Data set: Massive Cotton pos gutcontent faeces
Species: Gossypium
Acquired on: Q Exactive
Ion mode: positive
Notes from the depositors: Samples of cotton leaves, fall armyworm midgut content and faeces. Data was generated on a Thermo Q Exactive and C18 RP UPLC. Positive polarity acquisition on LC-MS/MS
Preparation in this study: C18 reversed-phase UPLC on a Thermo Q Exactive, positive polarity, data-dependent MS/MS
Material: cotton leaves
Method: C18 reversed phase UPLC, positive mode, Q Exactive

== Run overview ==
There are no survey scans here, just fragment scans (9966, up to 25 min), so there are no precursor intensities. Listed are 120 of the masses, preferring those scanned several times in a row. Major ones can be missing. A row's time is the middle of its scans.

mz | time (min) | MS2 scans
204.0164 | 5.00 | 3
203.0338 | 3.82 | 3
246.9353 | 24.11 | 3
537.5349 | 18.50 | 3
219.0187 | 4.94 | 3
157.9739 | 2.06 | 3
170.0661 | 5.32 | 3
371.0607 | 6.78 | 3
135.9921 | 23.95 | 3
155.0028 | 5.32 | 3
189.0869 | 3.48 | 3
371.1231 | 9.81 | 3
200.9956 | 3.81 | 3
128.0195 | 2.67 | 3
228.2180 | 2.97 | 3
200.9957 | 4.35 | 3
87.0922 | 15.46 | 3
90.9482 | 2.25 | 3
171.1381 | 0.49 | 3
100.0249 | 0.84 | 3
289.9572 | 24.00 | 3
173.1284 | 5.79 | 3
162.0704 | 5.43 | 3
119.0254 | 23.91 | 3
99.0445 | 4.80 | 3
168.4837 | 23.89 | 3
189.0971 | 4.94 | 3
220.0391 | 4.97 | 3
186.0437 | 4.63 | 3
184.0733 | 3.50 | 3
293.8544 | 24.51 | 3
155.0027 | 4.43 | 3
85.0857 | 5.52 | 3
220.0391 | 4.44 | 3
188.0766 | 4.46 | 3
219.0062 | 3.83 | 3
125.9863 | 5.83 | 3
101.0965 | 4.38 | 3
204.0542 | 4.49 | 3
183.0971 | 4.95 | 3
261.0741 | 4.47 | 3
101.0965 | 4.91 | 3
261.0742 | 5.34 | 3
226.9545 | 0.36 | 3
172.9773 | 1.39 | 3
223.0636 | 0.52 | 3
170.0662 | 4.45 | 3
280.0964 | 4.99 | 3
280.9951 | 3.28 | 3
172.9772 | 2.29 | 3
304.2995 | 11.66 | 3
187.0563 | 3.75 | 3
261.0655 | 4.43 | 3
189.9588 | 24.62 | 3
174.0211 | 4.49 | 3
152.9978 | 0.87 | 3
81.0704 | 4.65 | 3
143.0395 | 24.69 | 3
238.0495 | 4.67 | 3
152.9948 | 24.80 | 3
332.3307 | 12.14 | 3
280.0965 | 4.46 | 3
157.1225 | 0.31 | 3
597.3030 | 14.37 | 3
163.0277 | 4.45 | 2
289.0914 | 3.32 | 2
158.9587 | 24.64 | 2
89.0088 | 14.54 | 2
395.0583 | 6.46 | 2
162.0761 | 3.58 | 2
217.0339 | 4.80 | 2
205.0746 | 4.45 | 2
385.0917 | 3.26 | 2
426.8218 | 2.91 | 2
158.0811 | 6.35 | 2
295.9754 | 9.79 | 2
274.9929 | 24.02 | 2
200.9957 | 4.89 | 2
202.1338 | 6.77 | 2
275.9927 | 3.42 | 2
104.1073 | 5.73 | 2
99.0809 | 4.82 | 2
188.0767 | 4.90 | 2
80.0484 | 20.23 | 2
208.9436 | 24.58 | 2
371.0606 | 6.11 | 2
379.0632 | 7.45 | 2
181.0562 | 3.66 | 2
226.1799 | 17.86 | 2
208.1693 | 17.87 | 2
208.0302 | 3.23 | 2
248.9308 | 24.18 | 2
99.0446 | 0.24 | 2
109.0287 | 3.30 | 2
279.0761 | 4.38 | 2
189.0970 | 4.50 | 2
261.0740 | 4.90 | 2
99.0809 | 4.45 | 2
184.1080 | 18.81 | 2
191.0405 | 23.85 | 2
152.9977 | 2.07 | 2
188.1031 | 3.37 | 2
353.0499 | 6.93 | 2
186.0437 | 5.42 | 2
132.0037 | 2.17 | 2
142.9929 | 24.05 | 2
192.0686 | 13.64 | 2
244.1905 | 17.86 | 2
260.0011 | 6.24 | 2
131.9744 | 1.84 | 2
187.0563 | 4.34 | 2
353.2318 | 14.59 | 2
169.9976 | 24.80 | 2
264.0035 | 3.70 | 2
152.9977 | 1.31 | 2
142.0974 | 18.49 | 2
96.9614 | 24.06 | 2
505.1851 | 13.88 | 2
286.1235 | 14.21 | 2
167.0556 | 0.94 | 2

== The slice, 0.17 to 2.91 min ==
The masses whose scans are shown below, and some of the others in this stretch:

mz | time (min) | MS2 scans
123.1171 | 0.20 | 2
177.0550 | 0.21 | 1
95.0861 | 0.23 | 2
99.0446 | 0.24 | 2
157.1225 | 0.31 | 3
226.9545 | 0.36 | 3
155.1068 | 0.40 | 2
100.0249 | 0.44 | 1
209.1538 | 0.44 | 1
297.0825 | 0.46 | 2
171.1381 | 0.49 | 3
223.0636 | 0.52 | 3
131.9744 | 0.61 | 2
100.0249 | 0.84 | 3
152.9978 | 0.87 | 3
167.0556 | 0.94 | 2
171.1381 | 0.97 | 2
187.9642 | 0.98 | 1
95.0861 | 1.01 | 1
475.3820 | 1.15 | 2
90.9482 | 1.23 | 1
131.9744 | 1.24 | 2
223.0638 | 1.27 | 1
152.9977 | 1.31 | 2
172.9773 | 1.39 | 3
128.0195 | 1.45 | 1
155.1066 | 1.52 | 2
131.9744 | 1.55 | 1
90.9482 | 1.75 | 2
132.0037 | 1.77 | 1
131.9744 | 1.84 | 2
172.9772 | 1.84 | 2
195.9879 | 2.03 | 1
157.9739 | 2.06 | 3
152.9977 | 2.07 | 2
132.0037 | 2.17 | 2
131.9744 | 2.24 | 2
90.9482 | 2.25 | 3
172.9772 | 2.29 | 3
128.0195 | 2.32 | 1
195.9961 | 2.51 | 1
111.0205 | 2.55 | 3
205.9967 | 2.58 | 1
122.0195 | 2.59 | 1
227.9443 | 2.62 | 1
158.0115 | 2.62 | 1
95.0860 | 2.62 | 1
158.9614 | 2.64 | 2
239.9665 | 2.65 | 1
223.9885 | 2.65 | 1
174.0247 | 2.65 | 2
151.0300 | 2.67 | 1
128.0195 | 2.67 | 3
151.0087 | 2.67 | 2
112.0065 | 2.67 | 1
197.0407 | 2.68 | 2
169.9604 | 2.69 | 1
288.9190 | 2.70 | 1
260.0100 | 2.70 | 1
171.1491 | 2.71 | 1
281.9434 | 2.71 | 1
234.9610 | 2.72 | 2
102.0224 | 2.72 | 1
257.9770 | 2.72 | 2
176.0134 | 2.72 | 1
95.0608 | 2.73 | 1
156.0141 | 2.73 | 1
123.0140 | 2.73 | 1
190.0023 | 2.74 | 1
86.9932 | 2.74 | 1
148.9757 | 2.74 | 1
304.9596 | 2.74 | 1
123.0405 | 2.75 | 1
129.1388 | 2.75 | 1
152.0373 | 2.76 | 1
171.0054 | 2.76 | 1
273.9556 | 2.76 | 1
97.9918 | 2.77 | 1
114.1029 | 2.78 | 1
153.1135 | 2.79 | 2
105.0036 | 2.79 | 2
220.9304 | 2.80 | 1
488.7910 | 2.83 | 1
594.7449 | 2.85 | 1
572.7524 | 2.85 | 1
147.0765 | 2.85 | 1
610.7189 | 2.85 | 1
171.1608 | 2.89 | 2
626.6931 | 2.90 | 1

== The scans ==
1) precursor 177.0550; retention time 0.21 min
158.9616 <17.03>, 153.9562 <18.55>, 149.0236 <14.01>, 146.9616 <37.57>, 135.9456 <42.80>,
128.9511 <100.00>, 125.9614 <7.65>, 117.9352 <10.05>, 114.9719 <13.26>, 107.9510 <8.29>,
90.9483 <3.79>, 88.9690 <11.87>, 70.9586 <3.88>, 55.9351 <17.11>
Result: Tentative composition C10H9O3+. May be an in-source fragment. Much of the strong signal is not assigned to this ion.

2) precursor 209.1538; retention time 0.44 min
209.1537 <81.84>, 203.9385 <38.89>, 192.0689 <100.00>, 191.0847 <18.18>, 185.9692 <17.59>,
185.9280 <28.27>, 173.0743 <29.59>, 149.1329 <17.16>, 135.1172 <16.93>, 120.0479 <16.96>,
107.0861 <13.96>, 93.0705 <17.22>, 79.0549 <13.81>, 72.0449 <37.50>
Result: Tentative composition C13H21O2+. Much of the strong signal is not assigned to this ion.

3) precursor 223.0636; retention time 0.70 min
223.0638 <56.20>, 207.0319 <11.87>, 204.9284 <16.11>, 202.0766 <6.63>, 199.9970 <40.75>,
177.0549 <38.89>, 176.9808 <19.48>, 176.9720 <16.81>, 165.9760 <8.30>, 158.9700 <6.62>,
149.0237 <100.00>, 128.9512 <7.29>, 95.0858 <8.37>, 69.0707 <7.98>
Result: Fragments with one fitting formula: 95.0858 C7H11+, 69.0707 C5H9+. No confident formula. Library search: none.

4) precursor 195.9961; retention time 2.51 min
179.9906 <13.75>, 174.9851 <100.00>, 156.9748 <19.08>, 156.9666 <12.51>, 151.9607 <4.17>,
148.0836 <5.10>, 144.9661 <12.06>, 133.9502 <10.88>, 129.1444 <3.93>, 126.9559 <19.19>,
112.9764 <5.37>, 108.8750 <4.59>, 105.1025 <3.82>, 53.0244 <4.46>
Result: Reads as inorganic or metal-containing ion. Estimated probability 0.80.

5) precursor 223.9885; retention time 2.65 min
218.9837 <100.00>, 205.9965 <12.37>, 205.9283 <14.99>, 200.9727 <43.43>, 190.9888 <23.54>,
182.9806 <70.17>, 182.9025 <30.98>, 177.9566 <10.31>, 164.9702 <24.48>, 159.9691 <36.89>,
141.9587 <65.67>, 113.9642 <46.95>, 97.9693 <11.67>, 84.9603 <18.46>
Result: Reads as inorganic or metal-containing ion. Estimated probability 0.80.

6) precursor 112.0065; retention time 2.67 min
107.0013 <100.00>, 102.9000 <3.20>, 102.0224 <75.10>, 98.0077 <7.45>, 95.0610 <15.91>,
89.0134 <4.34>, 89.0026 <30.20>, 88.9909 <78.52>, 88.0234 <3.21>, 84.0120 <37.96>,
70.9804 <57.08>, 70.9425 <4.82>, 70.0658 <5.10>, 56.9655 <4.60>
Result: Likely calcium adduct ion: CaC3H6NO+. Estimated probability 0.65.

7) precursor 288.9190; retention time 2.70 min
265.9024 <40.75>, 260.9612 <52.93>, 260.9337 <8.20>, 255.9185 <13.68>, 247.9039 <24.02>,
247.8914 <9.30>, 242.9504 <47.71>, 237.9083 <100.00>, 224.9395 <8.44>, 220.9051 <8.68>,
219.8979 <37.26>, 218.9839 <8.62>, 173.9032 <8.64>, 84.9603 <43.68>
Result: Reads as inorganic or metal-containing ion. Estimated probability 0.80.

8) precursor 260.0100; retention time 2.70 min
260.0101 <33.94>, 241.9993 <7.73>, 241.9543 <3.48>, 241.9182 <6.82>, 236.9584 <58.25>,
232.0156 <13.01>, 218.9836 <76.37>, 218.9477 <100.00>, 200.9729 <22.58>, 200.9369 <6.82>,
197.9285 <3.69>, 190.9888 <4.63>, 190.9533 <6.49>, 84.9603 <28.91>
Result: Reads as inorganic or metal-containing ion. Estimated probability 0.80.

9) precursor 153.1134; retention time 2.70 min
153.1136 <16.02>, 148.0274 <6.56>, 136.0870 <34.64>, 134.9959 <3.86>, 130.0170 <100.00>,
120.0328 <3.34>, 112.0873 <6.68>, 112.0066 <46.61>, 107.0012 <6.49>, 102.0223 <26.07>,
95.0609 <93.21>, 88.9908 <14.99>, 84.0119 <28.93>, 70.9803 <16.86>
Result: C7H13N4+; most likely C7H12N4 as [M+H]+. No structure assigned. Much of the strong signal is not assigned to this ion.

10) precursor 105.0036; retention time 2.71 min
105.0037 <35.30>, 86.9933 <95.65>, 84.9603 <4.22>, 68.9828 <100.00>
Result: Likely magnesium adduct ion: MgCH5O4+. Estimated probability 0.92.

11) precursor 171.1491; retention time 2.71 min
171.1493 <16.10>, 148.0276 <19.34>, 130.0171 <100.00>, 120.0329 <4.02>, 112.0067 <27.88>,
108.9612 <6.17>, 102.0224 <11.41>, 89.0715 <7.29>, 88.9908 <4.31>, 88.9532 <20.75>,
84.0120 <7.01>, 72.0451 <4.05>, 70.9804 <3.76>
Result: The ion is C9H19N2O+. This scan alone may not settle the call. Much of the strong signal is not assigned to this ion.

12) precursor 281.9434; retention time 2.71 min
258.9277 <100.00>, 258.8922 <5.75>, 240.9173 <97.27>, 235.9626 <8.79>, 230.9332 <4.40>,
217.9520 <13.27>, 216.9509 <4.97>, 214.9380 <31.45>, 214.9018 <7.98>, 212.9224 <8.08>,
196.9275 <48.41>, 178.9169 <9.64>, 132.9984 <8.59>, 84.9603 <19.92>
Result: Reads as inorganic or metal-containing ion. Estimated probability 0.80.

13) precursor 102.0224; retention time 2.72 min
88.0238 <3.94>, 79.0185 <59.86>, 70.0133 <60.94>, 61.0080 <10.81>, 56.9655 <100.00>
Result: Losses from the precursor: C2H7N to 56.9655. No confident formula. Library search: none.

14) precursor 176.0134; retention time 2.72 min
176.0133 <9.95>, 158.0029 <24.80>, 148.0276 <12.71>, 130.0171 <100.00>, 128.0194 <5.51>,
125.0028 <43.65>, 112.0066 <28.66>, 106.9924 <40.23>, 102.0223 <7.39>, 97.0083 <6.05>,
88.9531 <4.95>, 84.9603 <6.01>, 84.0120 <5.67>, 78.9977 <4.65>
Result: Likely calcium adduct ion: CaC6H6N3O+. Estimated probability 0.82.

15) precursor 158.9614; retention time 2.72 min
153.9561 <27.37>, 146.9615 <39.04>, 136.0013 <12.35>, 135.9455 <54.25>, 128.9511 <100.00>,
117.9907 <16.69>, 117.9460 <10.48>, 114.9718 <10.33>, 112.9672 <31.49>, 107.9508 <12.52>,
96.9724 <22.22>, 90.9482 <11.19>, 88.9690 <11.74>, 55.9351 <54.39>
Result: Reads as salt cluster ion. Estimated probability 0.80.

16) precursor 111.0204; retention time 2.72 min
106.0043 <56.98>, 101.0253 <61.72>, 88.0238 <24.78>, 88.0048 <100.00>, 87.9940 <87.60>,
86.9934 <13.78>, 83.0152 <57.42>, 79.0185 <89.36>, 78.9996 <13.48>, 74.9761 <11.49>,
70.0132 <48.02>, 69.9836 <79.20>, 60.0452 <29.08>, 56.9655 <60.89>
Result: No confident formula. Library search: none.

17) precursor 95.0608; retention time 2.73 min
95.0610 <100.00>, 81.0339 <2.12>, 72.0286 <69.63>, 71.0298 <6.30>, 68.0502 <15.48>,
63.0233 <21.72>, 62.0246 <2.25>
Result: The ion is C5H7N2+. This scan alone may not settle the call.

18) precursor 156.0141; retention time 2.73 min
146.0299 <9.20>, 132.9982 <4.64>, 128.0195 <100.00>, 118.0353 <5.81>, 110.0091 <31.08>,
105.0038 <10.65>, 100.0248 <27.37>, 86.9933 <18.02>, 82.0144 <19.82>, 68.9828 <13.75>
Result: Likely magnesium adduct ion: MgC4H6NO4+. Estimated probability 0.95.

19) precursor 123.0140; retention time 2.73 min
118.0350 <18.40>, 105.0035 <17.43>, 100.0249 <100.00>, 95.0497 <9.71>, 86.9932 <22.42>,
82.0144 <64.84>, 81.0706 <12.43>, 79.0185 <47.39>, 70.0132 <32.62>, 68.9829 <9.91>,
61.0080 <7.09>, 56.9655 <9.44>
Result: Likely magnesium adduct ion: MgC2H6NO2Na+. Estimated probability 0.79.

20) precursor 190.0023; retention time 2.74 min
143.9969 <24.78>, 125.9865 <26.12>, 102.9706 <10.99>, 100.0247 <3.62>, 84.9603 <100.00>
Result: Reads as inorganic or metal-containing ion. Estimated probability 0.80.

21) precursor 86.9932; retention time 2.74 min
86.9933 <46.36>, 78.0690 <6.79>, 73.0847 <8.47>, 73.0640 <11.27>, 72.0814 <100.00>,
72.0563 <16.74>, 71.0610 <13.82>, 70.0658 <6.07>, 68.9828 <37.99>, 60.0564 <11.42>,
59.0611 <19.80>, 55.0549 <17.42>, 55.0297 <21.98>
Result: Losses from the precursor: H2O to 68.9828. No confident formula. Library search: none.

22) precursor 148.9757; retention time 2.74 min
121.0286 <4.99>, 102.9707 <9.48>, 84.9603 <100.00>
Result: Likely calcium adduct ion: CaC2H5O5+. Estimated probability 0.74.

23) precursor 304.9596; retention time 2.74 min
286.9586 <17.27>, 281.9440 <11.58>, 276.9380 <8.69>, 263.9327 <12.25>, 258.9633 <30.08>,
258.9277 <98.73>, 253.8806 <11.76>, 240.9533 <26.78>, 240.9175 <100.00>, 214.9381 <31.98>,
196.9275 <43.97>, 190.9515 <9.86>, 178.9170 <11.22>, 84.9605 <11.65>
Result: Reads as inorganic or metal-containing ion. Estimated probability 0.80.

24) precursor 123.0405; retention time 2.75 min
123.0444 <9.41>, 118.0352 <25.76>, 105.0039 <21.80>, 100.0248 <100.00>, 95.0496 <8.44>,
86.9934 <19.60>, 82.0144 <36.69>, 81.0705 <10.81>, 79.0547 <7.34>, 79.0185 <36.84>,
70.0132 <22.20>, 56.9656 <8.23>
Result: Likely magnesium adduct ion: MgC4H7N2O+. Estimated probability 0.87.

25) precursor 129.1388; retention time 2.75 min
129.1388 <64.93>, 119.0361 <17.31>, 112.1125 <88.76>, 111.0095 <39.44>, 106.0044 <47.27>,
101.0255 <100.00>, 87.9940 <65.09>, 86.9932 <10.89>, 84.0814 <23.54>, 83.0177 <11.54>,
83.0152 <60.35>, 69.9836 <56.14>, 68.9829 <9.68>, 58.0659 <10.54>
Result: C7H17N2+; most likely C7H16N2 as [M+H]+. No structure assigned. Much of the strong signal is not assigned to this ion.

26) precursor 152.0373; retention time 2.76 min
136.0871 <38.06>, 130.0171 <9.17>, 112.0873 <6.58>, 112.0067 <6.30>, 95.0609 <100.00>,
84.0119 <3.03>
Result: No confident formula. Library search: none.

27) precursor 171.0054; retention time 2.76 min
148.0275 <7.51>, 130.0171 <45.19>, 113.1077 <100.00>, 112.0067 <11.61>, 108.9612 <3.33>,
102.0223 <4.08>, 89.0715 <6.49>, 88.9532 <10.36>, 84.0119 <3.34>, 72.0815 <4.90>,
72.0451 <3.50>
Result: No confident formula. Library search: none.

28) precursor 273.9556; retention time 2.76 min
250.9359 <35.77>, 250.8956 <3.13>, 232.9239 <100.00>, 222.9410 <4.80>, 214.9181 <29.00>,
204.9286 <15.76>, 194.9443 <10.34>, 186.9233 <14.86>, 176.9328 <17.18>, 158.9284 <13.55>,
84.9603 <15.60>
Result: Reads as inorganic or metal-containing ion. Estimated probability 0.80.

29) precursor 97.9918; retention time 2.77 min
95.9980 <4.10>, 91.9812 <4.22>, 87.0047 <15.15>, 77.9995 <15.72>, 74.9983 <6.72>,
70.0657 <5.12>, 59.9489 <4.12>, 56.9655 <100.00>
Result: Likely magnesium adduct ion: MgC2H4NS+. This scan alone may not settle the call. Estimated probability 0.89.

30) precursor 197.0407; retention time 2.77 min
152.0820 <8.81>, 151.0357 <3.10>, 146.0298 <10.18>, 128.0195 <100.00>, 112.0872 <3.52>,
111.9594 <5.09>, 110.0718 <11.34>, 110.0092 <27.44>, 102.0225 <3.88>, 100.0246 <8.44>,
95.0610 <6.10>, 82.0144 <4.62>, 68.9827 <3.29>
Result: Likely magnesium adduct ion: MgC6H9N2O4+. Estimated probability 0.82.

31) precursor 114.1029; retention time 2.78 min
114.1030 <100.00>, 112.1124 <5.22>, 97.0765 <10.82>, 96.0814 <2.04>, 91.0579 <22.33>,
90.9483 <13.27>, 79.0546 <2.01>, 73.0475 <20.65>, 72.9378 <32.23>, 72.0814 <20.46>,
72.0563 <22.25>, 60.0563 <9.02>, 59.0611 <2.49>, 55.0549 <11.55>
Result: The ion is C5H12N3+. May be an in-source fragment.

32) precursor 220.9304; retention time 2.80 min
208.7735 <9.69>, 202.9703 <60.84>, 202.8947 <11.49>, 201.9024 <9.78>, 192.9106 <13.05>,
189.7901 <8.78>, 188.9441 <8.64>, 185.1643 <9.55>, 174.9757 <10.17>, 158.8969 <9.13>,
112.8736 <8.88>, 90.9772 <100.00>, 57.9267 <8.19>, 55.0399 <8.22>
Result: Reads as inorganic or metal-containing ion. Estimated probability 0.65.

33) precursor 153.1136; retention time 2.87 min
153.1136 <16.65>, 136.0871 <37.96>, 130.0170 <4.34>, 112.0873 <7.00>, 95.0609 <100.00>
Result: C7H13N4+; most likely C7H12N4 as [M+H]+. No structure assigned. Estimated probability 0.98.
Annotated peaks: 95.0609 = C5H7N2+ loss of C2H6N2; 112.0873 = C5H10N3+ loss of C2H3N; 136.0871 = C7H10N3+ loss of NH3; 153.1136 = C7H13N4+ (precursor)
Chance of each structure for C7H12N4 [M+H]+: N'-[2-(1H-imidazol-5-yl)ethyl]ethanimidamide, CC(N)=NCCc1cnc[nH]1: 21%; other: 79%

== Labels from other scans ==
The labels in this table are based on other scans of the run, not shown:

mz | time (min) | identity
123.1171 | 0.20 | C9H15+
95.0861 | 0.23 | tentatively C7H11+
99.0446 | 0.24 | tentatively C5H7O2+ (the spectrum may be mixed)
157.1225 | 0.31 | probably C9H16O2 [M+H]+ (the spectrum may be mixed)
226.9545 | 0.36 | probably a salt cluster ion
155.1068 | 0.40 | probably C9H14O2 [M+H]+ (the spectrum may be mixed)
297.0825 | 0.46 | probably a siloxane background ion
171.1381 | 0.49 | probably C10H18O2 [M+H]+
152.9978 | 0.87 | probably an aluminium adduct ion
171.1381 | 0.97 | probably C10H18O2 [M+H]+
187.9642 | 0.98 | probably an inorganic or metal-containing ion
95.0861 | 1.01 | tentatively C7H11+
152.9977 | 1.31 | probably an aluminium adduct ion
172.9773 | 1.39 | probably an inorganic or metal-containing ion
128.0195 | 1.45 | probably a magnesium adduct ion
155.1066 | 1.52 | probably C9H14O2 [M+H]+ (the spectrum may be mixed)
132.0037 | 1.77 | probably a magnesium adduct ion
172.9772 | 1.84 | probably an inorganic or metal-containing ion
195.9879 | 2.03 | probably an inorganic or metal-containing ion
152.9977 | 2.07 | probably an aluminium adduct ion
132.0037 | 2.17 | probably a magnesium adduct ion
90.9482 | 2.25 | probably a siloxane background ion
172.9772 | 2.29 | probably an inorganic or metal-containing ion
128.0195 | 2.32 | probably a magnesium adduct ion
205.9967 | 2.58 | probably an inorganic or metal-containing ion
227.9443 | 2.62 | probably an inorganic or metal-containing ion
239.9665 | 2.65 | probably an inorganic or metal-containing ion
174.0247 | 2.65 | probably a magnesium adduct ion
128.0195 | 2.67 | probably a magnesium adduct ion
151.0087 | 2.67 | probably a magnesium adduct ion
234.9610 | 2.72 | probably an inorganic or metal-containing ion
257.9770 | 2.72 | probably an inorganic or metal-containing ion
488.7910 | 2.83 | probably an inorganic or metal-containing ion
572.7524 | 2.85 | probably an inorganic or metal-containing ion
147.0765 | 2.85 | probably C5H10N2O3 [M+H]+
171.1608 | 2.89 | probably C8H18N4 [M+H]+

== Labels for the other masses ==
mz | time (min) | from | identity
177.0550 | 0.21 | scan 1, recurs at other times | tentatively C10H9O3+ (the spectrum may be mixed) (perhaps background, or a peak's tail)
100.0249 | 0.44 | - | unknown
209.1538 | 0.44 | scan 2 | tentatively C13H21O2+ (the spectrum may be mixed)
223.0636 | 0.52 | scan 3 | unknown
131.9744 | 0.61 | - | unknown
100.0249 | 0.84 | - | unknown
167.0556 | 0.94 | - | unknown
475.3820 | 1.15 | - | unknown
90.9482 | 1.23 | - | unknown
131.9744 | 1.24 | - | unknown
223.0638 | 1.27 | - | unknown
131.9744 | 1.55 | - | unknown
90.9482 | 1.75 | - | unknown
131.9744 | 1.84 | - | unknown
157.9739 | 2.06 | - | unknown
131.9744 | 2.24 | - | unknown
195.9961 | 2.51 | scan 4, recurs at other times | probably an inorganic or metal-containing ion (perhaps background, or a peak's tail)
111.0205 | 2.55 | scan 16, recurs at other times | unknown (perhaps background, or a peak's tail)
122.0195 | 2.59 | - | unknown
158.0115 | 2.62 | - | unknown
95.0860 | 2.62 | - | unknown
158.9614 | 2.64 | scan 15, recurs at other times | probably a salt cluster ion (perhaps background, or a peak's tail)
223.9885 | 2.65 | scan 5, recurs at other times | probably an inorganic or metal-containing ion (perhaps background, or a peak's tail)
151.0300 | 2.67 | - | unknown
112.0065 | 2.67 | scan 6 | probably a calcium adduct ion
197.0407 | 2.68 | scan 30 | probably a magnesium adduct ion
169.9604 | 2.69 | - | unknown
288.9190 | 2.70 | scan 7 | probably an inorganic or metal-containing ion
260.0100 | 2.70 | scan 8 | probably an inorganic or metal-containing ion
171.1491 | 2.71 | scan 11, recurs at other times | probably C9H19N2O+ (the spectrum may be mixed) (perhaps background, or a peak's tail)
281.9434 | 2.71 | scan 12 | probably an inorganic or metal-containing ion
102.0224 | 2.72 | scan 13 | unknown
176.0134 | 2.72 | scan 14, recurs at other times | probably a calcium adduct ion (perhaps background, or a peak's tail)
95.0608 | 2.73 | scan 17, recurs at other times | probably C5H7N2+ (perhaps background, or a peak's tail)
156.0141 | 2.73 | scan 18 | probably a magnesium adduct ion
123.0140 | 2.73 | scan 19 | probably a magnesium adduct ion
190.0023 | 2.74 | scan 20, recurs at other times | probably an inorganic or metal-containing ion (perhaps background, or a peak's tail)
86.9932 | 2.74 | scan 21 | unknown
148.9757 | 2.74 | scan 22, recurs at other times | probably a calcium adduct ion (perhaps background, or a peak's tail)
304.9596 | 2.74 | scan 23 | probably an inorganic or metal-containing ion
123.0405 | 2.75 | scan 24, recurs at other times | probably a magnesium adduct ion (perhaps background, or a peak's tail)
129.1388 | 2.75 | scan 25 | probably C7H16N2 [M+H]+ (the spectrum may be mixed)
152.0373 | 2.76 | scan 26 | unknown
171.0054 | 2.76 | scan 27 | unknown
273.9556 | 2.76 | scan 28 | probably an inorganic or metal-containing ion
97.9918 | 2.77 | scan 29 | probably a magnesium adduct ion
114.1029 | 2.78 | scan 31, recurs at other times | probably C5H12N3+ (perhaps background, or a peak's tail)
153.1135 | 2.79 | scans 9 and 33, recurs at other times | probably C7H12N4 [M+H]+ (the spectrum may be mixed) (perhaps background, or a peak's tail)
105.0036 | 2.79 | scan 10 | probably a magnesium adduct ion
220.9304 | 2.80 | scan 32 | probably an inorganic or metal-containing ion
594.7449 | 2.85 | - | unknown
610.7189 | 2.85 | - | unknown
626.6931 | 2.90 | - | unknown